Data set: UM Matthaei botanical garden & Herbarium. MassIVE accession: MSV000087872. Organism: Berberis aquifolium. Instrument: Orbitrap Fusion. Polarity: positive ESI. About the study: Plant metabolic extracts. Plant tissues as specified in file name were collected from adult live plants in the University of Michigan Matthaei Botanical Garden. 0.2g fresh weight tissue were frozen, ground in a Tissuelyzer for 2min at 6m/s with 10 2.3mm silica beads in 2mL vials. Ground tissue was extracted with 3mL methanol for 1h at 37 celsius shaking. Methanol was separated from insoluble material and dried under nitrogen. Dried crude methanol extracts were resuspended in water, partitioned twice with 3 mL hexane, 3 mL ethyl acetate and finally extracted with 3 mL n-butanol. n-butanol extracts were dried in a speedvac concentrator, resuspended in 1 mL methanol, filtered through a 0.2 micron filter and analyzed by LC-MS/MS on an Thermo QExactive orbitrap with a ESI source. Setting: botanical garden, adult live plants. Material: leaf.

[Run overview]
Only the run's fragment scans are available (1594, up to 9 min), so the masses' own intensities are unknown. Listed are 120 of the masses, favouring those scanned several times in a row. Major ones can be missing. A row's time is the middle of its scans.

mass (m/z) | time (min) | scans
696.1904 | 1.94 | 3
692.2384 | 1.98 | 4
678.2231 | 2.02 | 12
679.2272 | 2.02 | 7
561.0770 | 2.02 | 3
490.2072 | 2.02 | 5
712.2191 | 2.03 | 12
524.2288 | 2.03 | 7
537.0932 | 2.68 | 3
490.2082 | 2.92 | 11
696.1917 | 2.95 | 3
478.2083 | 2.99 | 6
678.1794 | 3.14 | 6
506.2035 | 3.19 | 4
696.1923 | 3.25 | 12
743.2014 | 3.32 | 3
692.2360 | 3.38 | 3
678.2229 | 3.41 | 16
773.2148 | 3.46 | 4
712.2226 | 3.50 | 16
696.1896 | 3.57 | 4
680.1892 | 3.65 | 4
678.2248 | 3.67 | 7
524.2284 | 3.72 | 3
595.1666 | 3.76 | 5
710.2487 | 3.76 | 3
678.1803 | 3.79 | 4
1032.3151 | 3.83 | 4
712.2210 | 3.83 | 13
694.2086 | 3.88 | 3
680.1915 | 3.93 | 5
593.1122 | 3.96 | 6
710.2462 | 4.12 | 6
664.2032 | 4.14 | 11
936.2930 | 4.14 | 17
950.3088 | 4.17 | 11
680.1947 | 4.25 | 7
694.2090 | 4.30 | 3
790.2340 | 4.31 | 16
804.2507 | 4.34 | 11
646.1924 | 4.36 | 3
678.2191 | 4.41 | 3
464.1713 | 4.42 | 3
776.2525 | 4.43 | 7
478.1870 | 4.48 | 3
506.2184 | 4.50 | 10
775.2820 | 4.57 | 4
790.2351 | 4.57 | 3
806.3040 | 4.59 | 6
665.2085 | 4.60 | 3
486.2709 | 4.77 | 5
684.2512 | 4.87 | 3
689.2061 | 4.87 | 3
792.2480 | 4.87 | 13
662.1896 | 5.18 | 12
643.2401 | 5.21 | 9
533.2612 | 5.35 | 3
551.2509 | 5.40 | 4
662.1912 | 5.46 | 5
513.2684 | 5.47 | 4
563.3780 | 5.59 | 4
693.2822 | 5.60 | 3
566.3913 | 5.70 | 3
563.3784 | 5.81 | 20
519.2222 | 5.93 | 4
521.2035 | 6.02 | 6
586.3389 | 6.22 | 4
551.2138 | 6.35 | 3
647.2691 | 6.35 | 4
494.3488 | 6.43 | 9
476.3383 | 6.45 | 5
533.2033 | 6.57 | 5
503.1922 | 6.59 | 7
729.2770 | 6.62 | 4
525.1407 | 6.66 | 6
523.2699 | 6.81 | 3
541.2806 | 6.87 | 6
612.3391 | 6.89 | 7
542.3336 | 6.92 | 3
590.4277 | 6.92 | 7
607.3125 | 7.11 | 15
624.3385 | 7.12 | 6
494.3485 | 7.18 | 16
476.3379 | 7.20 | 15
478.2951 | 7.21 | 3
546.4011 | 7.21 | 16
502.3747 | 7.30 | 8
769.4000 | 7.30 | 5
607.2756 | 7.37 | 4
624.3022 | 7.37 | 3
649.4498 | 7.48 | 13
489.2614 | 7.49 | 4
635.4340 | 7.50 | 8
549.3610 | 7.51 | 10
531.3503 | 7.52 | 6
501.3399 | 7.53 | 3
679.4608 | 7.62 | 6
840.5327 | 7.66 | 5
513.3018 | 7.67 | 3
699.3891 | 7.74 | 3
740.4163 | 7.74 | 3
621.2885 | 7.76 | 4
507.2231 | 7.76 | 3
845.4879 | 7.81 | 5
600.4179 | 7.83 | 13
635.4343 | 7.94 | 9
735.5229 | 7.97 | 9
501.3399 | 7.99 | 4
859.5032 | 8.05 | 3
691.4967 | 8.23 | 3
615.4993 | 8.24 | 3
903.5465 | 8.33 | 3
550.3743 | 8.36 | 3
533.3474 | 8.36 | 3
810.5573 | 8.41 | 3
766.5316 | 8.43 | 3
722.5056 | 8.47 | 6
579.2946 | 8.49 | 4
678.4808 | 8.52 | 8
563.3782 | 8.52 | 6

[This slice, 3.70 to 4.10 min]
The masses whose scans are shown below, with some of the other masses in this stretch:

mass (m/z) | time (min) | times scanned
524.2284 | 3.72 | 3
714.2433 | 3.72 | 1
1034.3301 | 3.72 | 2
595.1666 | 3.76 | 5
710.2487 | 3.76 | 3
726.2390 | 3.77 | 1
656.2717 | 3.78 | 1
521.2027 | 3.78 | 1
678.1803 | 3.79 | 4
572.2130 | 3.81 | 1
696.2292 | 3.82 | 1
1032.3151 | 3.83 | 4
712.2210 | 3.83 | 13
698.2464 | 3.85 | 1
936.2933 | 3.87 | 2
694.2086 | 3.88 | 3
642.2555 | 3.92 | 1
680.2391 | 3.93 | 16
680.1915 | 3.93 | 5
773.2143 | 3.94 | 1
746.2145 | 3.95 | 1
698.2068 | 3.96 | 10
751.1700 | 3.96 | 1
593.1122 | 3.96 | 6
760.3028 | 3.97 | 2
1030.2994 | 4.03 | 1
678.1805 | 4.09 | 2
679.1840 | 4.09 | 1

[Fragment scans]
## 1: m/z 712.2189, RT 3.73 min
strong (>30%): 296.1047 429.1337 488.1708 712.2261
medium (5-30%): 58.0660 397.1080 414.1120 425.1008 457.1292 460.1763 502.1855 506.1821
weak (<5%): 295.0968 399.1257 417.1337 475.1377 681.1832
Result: Ranked ion formulas (unconfirmed): C30H38N3O17+, score 0.44; C42H34NO10+, score 0.38. Fragments with one fitting formula: 58.0660 C3H8N+.

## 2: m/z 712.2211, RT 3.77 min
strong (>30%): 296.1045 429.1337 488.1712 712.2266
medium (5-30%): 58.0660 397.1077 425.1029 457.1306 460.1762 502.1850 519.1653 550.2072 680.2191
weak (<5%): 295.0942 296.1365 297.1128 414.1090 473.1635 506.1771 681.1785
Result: Ranked ion formulas (unconfirmed): C30H38N3O17+, score 0.14. Fragments with one fitting formula: 58.0660 C3H8N+.

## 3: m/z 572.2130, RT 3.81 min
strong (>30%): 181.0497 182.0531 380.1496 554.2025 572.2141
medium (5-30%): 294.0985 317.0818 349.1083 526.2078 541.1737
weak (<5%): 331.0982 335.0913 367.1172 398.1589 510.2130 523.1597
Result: Ion formula probably C29H34NO11+.
Annotated peaks:
181.0497 C9H9O4+
294.0985 C14H16NO6+
317.0818 C20H13O4+
331.0982 C21H15O4+
349.1083 C21H17O5+
380.1496 C22H22NO5+
398.1589 C22H24NO6+
523.1597 C28H27O10+
526.2078 C28H32NO9+
541.1737 C28H29O11+
554.2025 C29H32NO10+
572.2141 precursor

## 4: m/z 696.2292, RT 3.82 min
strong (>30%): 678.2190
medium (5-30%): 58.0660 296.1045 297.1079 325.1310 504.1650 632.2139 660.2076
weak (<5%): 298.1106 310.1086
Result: Ranked ion formulas (unconfirmed): C32H39FNO15+, score 0.64. The first would be C32H38FNO15 as [M+H]+. Under C32H39FNO15+: fragment formulas: 678.2190 C32H37FNO14+, 660.2076 C32H35FNO13+, 632.2139 C31H35FNO12+, 325.1310 C13H22FO8+, 58.0660 C3H8N+. Losses from the precursor: H2O to 678.2190, CH2O2 + H2O to 632.2139.

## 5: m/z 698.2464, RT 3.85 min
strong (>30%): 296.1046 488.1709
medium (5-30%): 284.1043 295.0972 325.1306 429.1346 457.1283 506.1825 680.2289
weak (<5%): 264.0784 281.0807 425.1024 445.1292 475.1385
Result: Ranked ion formulas (unconfirmed): C35H40NO14+, score 0.09.

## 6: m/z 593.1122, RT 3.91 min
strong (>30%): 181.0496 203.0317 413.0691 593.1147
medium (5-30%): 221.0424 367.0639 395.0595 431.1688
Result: C24H26NaO16+; most likely C24H26O16 as [M+Na]+. No structure assigned.
Annotated peaks:
181.0496 C9H9O4+
203.0317 C9H8NaO4+
221.0424 C9H10NaO5+
367.0639 C14H16NaO10+
413.0691 C15H18NaO12+
593.1147 precursor
Structure candidates for C24H26O16 [M+Na]+, most likely first:
COc1cc(C(=O)OC(C(=O)O)C(O)C(O)C(OC(=O)c2cc(OC)c(O)c(OC)c2)C(=O)O)cc(OC)c1O (in silico) 0.16
none of these 0.84

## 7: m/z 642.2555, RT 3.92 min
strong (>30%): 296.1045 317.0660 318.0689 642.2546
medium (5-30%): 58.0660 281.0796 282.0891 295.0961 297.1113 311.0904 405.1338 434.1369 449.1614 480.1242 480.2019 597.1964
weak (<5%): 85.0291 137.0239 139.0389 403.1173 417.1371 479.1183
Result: Losses from the precursor: C6H10O5 to 480.2019. Fragments with one fitting formula: 58.0660 C3H8N+.

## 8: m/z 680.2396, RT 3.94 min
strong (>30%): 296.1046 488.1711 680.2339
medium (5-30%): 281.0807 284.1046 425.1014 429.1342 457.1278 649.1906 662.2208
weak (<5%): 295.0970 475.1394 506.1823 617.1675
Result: Ion formula probably C28H42NO18+. Another ion of the same compound would help confirm this.
Annotated peaks:
281.0807 C17H13O4+
295.0970 C18H15O4+
296.1046 C18H16O4+•
488.1711 C25H28O10+•
680.2339 precursor

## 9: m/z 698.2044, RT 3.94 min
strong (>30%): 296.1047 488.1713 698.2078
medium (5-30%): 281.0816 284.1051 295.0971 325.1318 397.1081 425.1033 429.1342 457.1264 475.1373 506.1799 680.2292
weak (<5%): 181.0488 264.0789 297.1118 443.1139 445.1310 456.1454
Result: Ion formula probably C34H36NO15+.
Annotated peaks:
281.0816 C17H13O4+
284.1051 C17H16O4+•
295.0971 C18H15O4+
296.1047 C18H16O4+•
297.1118 C18H17O4+
397.1081 C25H17O5+
425.1033 C26H17O6+
429.1342 C26H21O6+
475.1373 C27H23O8+
488.1713 C28H26NO7+
506.1799 C28H28NO8+
698.2078 precursor

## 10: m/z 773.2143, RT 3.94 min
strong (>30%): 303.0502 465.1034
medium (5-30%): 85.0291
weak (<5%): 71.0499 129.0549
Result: C33H41O21+; most likely C33H40O21 as [M+H]+. No structure assigned. Likely class: Flavonoids.
Annotated peaks:
71.0499 C4H7O+
85.0291 C4H5O2+
303.0502 C15H11O7+
465.1034 C21H21O12+
Structure candidates for C33H40O21 [M+H]+, most likely first:
CC1OC(OC2C(Oc3c(-c4ccc(O)c(O)c4)oc4cc(OC5OC(CO)C(O)C(O)C5O)cc(O)c4c3=O)OC(CO)C(O)C2O)C(O)C(O)C1O 0.08
CC1OC(OCC2OC(Oc3c(-c4ccc(O)cc4)oc4cc(O)c(OC5OC(CO)C(O)C(O)C5O)c(O)c4c3=O)C(O)C(O)C2O)C(O)C(O)C1O 0.04
CC1OC(OCC2OC(Oc3cc(O)c4c(=O)c(OC5OC(CO)C(O)C(O)C5O)c(-c5ccc(O)c(O)c5)oc4c3)C(O)C(O)C2O)C(O)C(O)C1O 0.03
none of these 0.85

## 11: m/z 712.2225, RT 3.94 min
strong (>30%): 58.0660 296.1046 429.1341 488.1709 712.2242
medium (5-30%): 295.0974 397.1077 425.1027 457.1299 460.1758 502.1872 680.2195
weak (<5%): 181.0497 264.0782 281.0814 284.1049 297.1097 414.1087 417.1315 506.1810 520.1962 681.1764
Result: Ion formula probably C35H38NO15+. Another ion of the same compound would help confirm this.
Annotated peaks:
181.0497 C9H9O4+
281.0814 C17H13O4+
295.0974 C18H15O4+
296.1046 C18H16O4+•
397.1077 C25H17O5+
425.1027 C26H17O6+
429.1341 C26H21O6+
457.1299 C27H21O7+
460.1758 C27H26NO6+
488.1709 C28H26NO7+
502.1872 C29H28NO7+
506.1810 C28H28NO8+
520.1962 C29H30NO8+
712.2242 precursor

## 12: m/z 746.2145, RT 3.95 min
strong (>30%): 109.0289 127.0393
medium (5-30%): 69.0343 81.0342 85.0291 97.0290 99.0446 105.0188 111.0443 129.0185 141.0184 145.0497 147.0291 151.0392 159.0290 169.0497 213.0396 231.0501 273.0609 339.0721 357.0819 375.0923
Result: Ion formula probably C31H40NO20+.
Annotated peaks:
69.0343 C4H5O+
81.0342 C5H5O+
85.0291 C4H5O2+
97.0290 C5H5O2+
99.0446 C5H7O2+
105.0188 C3H5O4+
109.0289 C6H5O2+
111.0443 C6H7O2+
127.0393 C6H7O3+
129.0185 C5H5O4+
141.0184 C6H5O4+
145.0497 C6H9O4+
147.0291 C5H7O5+
151.0392 C8H7O3+
159.0290 C6H7O5+
169.0497 C8H9O4+
213.0396 C9H9O6+
231.0501 C9H11O7+
273.0609 C11H13O8+
339.0721 C15H15O9+
357.0819 C15H17O10+
375.0923 C15H19O11+

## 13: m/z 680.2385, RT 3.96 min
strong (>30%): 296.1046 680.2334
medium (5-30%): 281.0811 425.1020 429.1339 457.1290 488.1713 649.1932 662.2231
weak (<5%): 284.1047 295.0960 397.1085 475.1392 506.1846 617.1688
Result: Ion formula probably C28H42NO18+. Another ion of the same compound would help confirm this.
Annotated peaks:
281.0811 C17H13O4+
296.1046 C18H16O4+•
680.2334 precursor

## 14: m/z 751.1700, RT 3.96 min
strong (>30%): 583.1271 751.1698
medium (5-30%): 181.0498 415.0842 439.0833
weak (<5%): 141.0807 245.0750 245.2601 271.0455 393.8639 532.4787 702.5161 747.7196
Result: Ion formula probably C31H36NaO20+.
Annotated peaks:
181.0498 C9H9O4+
271.0455 C11H11O8+
415.0842 C15H20NaO12+
439.0833 C17H20NaO12+
583.1271 C23H28NaO16+
751.1698 precursor

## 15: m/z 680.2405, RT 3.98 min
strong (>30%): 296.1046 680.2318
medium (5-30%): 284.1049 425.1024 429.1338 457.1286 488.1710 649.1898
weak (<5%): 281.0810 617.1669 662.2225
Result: Ion formula probably C28H42NO18+. Another ion of the same compound would help confirm this.
Annotated peaks:
281.0810 C17H13O4+
296.1046 C18H16O4+•
488.1710 C25H28O10+•

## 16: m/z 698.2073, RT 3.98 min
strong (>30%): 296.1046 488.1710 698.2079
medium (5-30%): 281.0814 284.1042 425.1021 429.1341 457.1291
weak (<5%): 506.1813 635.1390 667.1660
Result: Ion formula probably C34H36NO15+.
Annotated peaks:
281.0814 C17H13O4+
296.1046 C18H16O4+•
425.1021 C26H17O6+
429.1341 C26H21O6+
457.1291 C27H21O7+
488.1710 C28H26NO7+
506.1813 C28H28NO8+
635.1390 C32H27O14+
698.2079 precursor

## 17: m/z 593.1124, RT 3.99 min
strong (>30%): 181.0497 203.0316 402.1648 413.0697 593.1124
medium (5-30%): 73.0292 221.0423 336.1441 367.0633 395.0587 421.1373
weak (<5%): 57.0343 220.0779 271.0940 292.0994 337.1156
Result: C24H26NaO16+; most likely C24H26O16 as [M+Na]+. No structure assigned.
Annotated peaks:
73.0292 C3H5O2+
181.0497 C9H9O4+
203.0316 C9H8NaO4+
221.0423 C9H10NaO5+
271.0940 C14H16NaO4+
367.0633 C14H16NaO10+
395.0587 C15H16NaO11+
413.0697 C15H18NaO12+
593.1124 precursor
Structure candidates for C24H26O16 [M+Na]+, most likely first:
COc1cc(C(=O)OC(C(=O)O)C(O)C(O)C(OC(=O)c2cc(OC)c(O)c(OC)c2)C(=O)O)cc(OC)c1O (in silico) 0.16
none of these 0.84

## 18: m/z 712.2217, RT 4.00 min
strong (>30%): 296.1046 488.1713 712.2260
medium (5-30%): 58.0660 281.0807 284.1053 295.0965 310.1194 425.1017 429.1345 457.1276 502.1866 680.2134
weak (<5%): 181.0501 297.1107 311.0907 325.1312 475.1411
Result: Ranked ion formulas (unconfirmed): C35H38NO15+, score 0.12. Fragments with one fitting formula: 58.0660 C3H8N+.

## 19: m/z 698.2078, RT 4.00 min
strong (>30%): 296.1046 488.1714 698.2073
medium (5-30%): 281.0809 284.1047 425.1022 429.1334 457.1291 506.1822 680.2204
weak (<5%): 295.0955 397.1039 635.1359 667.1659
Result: Ion formula probably C34H36NO15+.
Annotated peaks:
281.0809 C17H13O4+
296.1046 C18H16O4+•
425.1022 C26H17O6+
429.1334 C26H21O6+
457.1291 C27H21O7+
488.1714 C28H26NO7+
506.1822 C28H28NO8+
667.1659 C33H31O15+
698.2073 precursor

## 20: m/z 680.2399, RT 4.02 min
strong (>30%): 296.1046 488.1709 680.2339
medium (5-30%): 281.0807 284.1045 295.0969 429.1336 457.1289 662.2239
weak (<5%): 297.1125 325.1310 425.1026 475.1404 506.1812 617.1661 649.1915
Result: Ranked ion formulas (unconfirmed): C41H34N3O7+, score 0.12.

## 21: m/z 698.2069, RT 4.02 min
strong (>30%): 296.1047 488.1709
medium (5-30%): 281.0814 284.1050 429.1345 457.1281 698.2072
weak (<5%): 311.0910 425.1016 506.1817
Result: Ion formula probably C34H36NO15+.
Annotated peaks:
281.0814 C17H13O4+
296.1047 C18H16O4+•
425.1016 C26H17O6+
429.1345 C26H21O6+
457.1281 C27H21O7+
488.1709 C28H26NO7+
698.2072 precursor

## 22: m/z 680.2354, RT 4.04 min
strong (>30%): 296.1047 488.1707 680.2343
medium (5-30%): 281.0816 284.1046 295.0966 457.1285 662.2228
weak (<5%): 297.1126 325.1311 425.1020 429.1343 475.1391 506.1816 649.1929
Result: Ranked ion formulas (unconfirmed): C35H38NO13+, score 0.67. The first would be C35H37NO13 as [M+H]+. Under C35H38NO13+: fragment formulas: 662.2228 C35H36NO12+, 506.1816 C28H28NO8+, 488.1707 C28H26NO7+, 475.1391 C27H23O8+, 457.1285 C27H21O7+, 429.1343 C26H21O6+, 295.0966 C18H15O4+, 281.0816 C17H13O4+.

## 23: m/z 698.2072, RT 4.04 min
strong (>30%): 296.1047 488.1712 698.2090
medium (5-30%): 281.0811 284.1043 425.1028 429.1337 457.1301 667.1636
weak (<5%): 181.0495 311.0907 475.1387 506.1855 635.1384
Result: Ion formula probably C34H36NO15+.
Annotated peaks:
281.0811 C17H13O4+
296.1047 C18H16O4+•
311.0907 C18H15O5+
425.1028 C26H17O6+
429.1337 C26H21O6+
457.1301 C27H21O7+
488.1712 C28H26NO7+
635.1384 C32H27O14+
667.1636 C33H31O15+
698.2090 precursor

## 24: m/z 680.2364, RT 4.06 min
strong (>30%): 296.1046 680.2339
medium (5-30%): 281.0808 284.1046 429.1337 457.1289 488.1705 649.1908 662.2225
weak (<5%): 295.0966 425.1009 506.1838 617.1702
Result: Ranked ion formulas (unconfirmed): C35H38NO13+, score 0.40.

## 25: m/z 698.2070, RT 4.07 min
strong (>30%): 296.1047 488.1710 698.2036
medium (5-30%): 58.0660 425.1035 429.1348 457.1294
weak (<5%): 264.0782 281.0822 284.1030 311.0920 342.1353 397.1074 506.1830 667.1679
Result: Ion formula probably C34H36NO15+.
Annotated peaks:
58.0660 C3H8N+
281.0822 C17H13O4+
296.1047 C18H16O4+•
311.0920 C18H15O5+
342.1353 C19H20NO5+
425.1035 C26H17O6+
429.1348 C26H21O6+
457.1294 C27H21O7+
488.1710 C28H26NO7+
698.2036 precursor

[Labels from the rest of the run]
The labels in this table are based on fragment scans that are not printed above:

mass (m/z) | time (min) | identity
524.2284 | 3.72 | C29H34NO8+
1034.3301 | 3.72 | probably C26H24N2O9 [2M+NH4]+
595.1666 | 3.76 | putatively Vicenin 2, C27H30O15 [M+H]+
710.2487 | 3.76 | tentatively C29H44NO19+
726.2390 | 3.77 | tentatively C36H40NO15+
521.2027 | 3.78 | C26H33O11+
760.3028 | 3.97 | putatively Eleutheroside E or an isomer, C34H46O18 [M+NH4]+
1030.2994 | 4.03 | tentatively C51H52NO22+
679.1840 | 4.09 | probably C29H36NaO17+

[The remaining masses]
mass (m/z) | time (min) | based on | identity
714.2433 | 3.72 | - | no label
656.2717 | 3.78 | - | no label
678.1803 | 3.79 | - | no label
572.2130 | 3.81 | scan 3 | tentatively C29H34NO11+
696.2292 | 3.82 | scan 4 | no label
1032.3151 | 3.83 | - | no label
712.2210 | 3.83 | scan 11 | tentatively C35H38NO15+
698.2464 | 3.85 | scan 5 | no label
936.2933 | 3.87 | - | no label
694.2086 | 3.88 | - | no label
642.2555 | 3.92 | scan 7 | no label
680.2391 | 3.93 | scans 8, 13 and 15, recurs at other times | tentatively C28H42NO18+ (perhaps background, or a peak's tail)
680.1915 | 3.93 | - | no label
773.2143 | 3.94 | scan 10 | probably C33H40O21 [M+H]+
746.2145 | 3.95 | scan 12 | tentatively C31H40NO20+
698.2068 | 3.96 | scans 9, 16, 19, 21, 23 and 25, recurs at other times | tentatively C34H36NO15+ (perhaps background, or a peak's tail)
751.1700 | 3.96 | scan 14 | tentatively C31H36NaO20+
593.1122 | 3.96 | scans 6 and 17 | probably C24H26O16 [M+Na]+
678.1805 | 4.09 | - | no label